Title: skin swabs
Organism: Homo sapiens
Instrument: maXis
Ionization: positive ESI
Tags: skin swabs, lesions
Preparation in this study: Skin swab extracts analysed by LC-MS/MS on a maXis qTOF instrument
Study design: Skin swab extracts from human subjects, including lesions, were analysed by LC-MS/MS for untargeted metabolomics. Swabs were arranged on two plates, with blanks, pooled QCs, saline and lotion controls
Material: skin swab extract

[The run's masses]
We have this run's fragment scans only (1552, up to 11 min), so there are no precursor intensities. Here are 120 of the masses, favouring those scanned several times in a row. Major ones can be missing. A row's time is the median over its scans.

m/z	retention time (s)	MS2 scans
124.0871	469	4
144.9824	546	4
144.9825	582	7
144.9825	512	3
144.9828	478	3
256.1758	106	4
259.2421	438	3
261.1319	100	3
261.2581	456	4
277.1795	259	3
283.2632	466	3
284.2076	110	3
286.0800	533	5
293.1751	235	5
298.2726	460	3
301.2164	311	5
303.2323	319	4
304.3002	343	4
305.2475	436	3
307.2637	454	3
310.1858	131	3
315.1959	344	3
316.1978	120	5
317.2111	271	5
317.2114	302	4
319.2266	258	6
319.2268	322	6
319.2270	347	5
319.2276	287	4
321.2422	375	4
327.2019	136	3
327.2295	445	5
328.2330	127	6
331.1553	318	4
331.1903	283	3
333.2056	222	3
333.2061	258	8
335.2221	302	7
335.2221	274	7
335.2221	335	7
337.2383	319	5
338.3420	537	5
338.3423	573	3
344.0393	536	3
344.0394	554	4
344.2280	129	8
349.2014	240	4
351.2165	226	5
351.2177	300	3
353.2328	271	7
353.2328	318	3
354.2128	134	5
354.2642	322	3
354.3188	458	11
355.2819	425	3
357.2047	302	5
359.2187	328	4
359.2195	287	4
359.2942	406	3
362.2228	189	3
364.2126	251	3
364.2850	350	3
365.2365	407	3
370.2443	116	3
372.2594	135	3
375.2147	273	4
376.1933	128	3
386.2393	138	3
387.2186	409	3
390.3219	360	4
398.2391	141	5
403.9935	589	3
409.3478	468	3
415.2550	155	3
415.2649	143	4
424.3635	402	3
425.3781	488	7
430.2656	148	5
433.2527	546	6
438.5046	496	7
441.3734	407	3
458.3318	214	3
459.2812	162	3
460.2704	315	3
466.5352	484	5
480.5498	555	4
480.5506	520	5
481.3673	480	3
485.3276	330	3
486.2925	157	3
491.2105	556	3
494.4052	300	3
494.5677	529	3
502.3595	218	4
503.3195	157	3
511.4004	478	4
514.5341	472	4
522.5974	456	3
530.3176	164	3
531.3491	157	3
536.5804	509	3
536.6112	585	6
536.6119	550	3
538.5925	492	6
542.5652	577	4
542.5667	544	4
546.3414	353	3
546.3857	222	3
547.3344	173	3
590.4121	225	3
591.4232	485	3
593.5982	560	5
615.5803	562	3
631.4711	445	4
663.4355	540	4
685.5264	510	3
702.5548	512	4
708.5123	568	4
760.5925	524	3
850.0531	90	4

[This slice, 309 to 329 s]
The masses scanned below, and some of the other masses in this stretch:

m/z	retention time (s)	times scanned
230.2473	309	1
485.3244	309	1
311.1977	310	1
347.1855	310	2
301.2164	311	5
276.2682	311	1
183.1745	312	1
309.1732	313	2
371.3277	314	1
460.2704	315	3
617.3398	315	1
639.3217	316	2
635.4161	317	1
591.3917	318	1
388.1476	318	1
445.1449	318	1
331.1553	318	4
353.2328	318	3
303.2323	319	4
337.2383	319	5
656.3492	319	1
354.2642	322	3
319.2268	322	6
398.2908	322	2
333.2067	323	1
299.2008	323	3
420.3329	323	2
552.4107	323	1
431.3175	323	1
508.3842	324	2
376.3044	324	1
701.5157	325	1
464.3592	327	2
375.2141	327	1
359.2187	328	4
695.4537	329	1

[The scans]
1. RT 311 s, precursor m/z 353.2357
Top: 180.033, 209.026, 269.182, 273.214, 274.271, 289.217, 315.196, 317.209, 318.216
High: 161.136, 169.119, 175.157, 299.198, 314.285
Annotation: Neutral losses: CH2O2 + H2O to 289.217. Best ion formula, uncertain: C20H33O5+. A better scan would help confirm this. Some main peaks are unassigned, so the spectrum may be mixed.

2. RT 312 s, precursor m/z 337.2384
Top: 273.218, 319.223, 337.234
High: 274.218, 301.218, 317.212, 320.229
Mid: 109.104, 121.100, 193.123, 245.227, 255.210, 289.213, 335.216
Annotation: C20H33O4+; most likely C20H32O4 as [M+H]+. No structure assigned. (p = 0.93)

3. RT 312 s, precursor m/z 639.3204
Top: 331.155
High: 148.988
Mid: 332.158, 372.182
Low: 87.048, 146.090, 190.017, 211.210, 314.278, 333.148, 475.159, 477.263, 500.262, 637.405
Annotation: Composition C28H56NaO10S2+; not identified further. (p = 0.94)

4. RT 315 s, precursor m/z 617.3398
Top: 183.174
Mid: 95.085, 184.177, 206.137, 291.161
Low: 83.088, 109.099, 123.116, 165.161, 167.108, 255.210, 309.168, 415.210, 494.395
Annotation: Peaks explained: 183.174 C12H23O+, 95.085 C7H11+. Composition C28H57O10S2+; not identified further. (p = 0.96)

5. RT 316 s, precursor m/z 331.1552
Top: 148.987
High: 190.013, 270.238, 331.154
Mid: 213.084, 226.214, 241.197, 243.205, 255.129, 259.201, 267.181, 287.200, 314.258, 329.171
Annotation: Composition C14H28NaO5S+; not identified further. This ion alone may not settle the call.

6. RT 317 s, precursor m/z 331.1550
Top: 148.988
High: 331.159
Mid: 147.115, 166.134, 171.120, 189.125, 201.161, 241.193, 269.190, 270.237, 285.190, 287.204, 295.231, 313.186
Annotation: C14H28NaO5S+; most likely C14H28O5S as [M+Na]+. No structure assigned. This ion alone may not settle the call. (p = 0.90)

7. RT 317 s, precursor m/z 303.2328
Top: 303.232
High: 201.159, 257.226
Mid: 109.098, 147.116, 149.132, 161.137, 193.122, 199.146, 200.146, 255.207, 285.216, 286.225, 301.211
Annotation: Neutral losses: CH2O2 to 257.226. Composition C20H31O2+; not identified further.

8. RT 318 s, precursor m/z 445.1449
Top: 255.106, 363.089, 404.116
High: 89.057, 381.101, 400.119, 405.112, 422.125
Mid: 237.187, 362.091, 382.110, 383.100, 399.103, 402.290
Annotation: Neutral losses: C2H6O to 399.103. Tentative formulas, best first: C18H25N2O11+ 0.10. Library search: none.

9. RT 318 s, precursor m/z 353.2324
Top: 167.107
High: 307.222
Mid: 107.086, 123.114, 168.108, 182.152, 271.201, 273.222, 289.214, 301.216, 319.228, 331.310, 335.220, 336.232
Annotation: Composition C20H33O5+; not identified further. (p = 0.91)

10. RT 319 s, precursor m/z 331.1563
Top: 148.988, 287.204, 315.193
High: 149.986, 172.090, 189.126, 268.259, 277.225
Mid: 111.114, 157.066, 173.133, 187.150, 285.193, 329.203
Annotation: Best ion formula, uncertain: C14H28NaO5S+. This ion alone may not settle the call. Some main peaks are unassigned, so the spectrum may be mixed.

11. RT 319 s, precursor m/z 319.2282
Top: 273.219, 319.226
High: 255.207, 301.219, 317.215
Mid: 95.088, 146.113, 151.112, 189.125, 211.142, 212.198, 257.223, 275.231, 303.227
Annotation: Appears at about the same time as scan 2, and together they fit one molecule, C20H32O4, as [M+H]+ there and [M+H-H2O]+ here. That would make the ion C20H31O3+.

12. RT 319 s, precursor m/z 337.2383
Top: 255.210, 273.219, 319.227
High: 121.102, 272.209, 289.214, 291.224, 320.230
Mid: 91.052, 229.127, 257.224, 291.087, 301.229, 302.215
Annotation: Composition C20H33O4+; not identified further. (p = 0.94)

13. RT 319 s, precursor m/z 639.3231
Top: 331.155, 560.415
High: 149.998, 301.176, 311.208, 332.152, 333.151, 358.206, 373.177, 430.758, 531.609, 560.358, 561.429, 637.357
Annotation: Elutes with scan 6, and the two masses fit one molecule, C14H28O5S, as [M+Na]+ there and [2M+Na]+ here. The ion is then C28H56NaO10S2+.

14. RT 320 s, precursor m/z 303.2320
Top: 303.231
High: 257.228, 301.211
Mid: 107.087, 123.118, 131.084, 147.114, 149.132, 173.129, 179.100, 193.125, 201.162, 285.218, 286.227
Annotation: Neutral losses: CH2O2 to 257.228. Composition C20H31O2+; not identified further.

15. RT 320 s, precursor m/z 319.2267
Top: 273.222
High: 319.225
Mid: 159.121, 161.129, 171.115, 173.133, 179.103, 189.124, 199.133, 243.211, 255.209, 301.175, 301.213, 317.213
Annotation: Comes out with scan 2, and together they fit one molecule, C20H32O4, as [M+H]+ there and [M+H-H2O]+ here. The ion is then C20H31O3+.

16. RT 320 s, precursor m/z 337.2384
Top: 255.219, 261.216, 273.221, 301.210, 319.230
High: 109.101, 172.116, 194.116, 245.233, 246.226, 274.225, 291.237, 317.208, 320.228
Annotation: Neutral losses: H2O to 319.230, CH2O2 + H2O to 273.221. No confident formula. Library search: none.

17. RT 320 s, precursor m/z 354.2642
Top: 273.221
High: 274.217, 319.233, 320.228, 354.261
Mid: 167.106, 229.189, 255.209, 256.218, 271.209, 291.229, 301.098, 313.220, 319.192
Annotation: Comes out with scan 2, and together they fit one molecule, C20H32O4, as [M+H]+ there and [M+NH4]+ here. That would make the ion C20H36NO4+.

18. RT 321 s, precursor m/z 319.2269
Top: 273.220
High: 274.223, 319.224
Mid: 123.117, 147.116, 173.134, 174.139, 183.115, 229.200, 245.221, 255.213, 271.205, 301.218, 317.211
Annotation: Comes out with scan 2, and together they fit one molecule, C20H32O4, as [M+H]+ there and [M+H-H2O]+ here. So this ion is probably C20H31O3+.
Possible structures for C20H30O3 [M+H]+ (probability): Isosteviol, CC12CCC3C(CCC4C(C)(C(=O)O)CCCC34C)(CC1=O)C2 0.12; not listed 0.88

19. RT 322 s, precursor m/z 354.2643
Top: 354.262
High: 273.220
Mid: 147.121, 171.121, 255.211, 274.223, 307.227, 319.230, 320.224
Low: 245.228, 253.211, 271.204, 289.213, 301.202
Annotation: Appears at about the same time as scan 2, and together they fit one molecule, C20H32O4, as [M+H]+ there and [M+NH4]+ here. That would make the ion C20H36NO4+.

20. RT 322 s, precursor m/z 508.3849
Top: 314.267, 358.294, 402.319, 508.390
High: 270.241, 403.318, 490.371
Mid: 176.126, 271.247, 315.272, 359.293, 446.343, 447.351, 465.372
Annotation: Neutral losses: H2O to 490.371. No confident formula. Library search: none.

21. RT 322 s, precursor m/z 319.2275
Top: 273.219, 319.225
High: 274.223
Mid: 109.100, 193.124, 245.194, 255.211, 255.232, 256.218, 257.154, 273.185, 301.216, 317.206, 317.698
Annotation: Appears at about the same time as scan 2, and together they fit one molecule, C20H32O4, as [M+H]+ there and [M+H-H2O]+ here. So this ion is probably C20H31O3+.
Possible structures for C20H30O3 [M+H]+ (probability): Isosteviol, CC12CCC3C(CCC4C(C)(C(=O)O)CCCC34C)(CC1=O)C2 0.12; not listed 0.88

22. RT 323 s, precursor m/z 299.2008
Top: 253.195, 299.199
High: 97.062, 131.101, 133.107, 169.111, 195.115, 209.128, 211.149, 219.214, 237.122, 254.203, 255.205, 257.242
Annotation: Neutral losses: CH2O2 to 253.195. C20H27O2+; most likely C20H26O2 as [M+H]+. No structure assigned.

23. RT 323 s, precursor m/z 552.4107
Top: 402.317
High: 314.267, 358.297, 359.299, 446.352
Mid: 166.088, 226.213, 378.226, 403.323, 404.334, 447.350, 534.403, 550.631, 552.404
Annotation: Neutral losses: H2O to 534.403. No confident formula. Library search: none.

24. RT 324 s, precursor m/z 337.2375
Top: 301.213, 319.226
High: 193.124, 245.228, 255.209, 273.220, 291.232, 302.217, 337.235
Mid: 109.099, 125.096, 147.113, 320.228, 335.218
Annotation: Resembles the [M+H]+ spectrum of a known compound (C=CC1(C)CC(O)C2(CCC3C(C)(C(=O)O)CCCC3(C)C2=O)C1, m/z 335.2217); the precursor differs by +H2. Likely C20H32O4, observed as [M+H]+. The link is tentative.

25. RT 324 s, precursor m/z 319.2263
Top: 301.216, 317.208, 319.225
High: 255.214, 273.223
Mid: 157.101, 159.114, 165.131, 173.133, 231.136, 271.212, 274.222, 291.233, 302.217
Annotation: Elutes with scan 2, and the two masses fit one molecule, C20H32O4, as [M+H]+ there and [M+H-H2O]+ here. So this ion is probably C20H31O3+.

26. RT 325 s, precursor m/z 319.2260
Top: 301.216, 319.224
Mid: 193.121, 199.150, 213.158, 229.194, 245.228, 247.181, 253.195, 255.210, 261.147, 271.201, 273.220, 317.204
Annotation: This mass peaks at the same time as that of scan 2, and the two masses fit one molecule, C20H32O4, as [M+H]+ there and [M+H-H2O]+ here. So this ion is probably C20H31O3+.

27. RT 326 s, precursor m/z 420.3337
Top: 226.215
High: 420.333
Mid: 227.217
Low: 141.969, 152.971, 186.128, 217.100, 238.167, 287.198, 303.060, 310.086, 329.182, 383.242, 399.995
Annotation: Tentatively CCCCCCCCCCCC(=O)NCCOCCOCCOCCOCCO or a related isomer (C22H45NO6, [M+H]+). A better scan would help confirm this. (p = 0.65)

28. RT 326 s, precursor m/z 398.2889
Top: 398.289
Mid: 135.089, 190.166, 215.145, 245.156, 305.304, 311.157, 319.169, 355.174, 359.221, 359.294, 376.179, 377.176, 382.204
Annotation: Composition C20H41NNaO5+; not identified further. This ion alone may not settle the call.

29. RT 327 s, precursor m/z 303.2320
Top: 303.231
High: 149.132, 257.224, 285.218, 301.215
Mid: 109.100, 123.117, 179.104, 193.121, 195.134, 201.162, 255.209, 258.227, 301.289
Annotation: Assigned ions: 257.224 C19H29+, 149.132 C11H17+. Composition C20H31O2+; not identified further. (p = 1.00)

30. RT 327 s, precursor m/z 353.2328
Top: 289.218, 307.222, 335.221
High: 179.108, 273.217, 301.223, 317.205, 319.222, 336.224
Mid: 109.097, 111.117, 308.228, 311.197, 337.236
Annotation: Neutral losses: H2O to 335.221, CH2O2 + H2O to 289.218. Assigned ions: 335.221 C20H31O4+, 289.218 C19H29O2+, 179.108 C11H15O2+. C20H33O5+; most likely C20H32O5 as [M+H]+. No structure assigned.

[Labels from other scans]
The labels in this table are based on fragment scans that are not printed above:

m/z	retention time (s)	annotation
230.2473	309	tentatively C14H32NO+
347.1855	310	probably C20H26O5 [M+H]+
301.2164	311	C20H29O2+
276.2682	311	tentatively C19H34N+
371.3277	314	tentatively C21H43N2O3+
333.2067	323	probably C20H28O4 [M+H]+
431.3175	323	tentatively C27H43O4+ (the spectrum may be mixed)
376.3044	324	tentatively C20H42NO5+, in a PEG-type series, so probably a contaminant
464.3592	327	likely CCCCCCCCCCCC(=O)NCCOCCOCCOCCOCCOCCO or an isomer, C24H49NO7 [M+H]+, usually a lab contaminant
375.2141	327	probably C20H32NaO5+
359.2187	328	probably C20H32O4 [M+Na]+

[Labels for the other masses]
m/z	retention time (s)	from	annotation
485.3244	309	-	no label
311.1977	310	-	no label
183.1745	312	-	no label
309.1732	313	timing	probably [M+H]+ of the molecule that gives 331.1553 (C14H28O5S)
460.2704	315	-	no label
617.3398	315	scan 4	C28H57O10S2+
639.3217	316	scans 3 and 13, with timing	probably [2M+Na]+ of the molecule that gives 331.1553 (C14H28O5S)
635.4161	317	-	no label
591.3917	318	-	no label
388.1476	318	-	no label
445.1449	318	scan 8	no label
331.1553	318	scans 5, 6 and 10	probably C14H28O5S [M+Na]+
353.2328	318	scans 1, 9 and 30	probably C20H32O5 [M+H]+
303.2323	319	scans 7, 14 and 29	probably C20H31O2+
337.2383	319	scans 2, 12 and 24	probably C20H32O4 [M+H]+
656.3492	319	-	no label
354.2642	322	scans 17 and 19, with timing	probably [M+NH4]+ of the molecule that gives 337.2383 (C20H32O4)
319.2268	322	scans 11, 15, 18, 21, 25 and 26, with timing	probably [M+H-H2O]+ of the molecule that gives 337.2383 (C20H32O4)
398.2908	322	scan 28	probably C20H41NNaO5+
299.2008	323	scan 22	probably C20H26O2 [M+H]+
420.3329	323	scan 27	tentatively CCCCCCCCCCCC(=O)NCCOCCOCCOCCOCCO or an isomer, C22H45NO6 [M+H]+, usually a lab contaminant
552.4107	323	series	likely an ethoxylated polymer, in a series 44.026 Da apart in neutral mass
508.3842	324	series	likely an ethoxylated polymer, in a series 44.026 Da apart in neutral mass
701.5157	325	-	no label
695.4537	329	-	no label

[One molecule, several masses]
- At 318 s, 3 masses probably come from one molecule, C14H28O5S: 331.1553 [M+Na]+, 309.1732 [M+H]+ and 639.3217 [2M+Na]+.
- At 319 s, 3 masses probably come from one molecule, C20H32O4: 337.2383 [M+H]+, 354.2642 [M+NH4]+ and 319.2268 [M+H-H2O]+.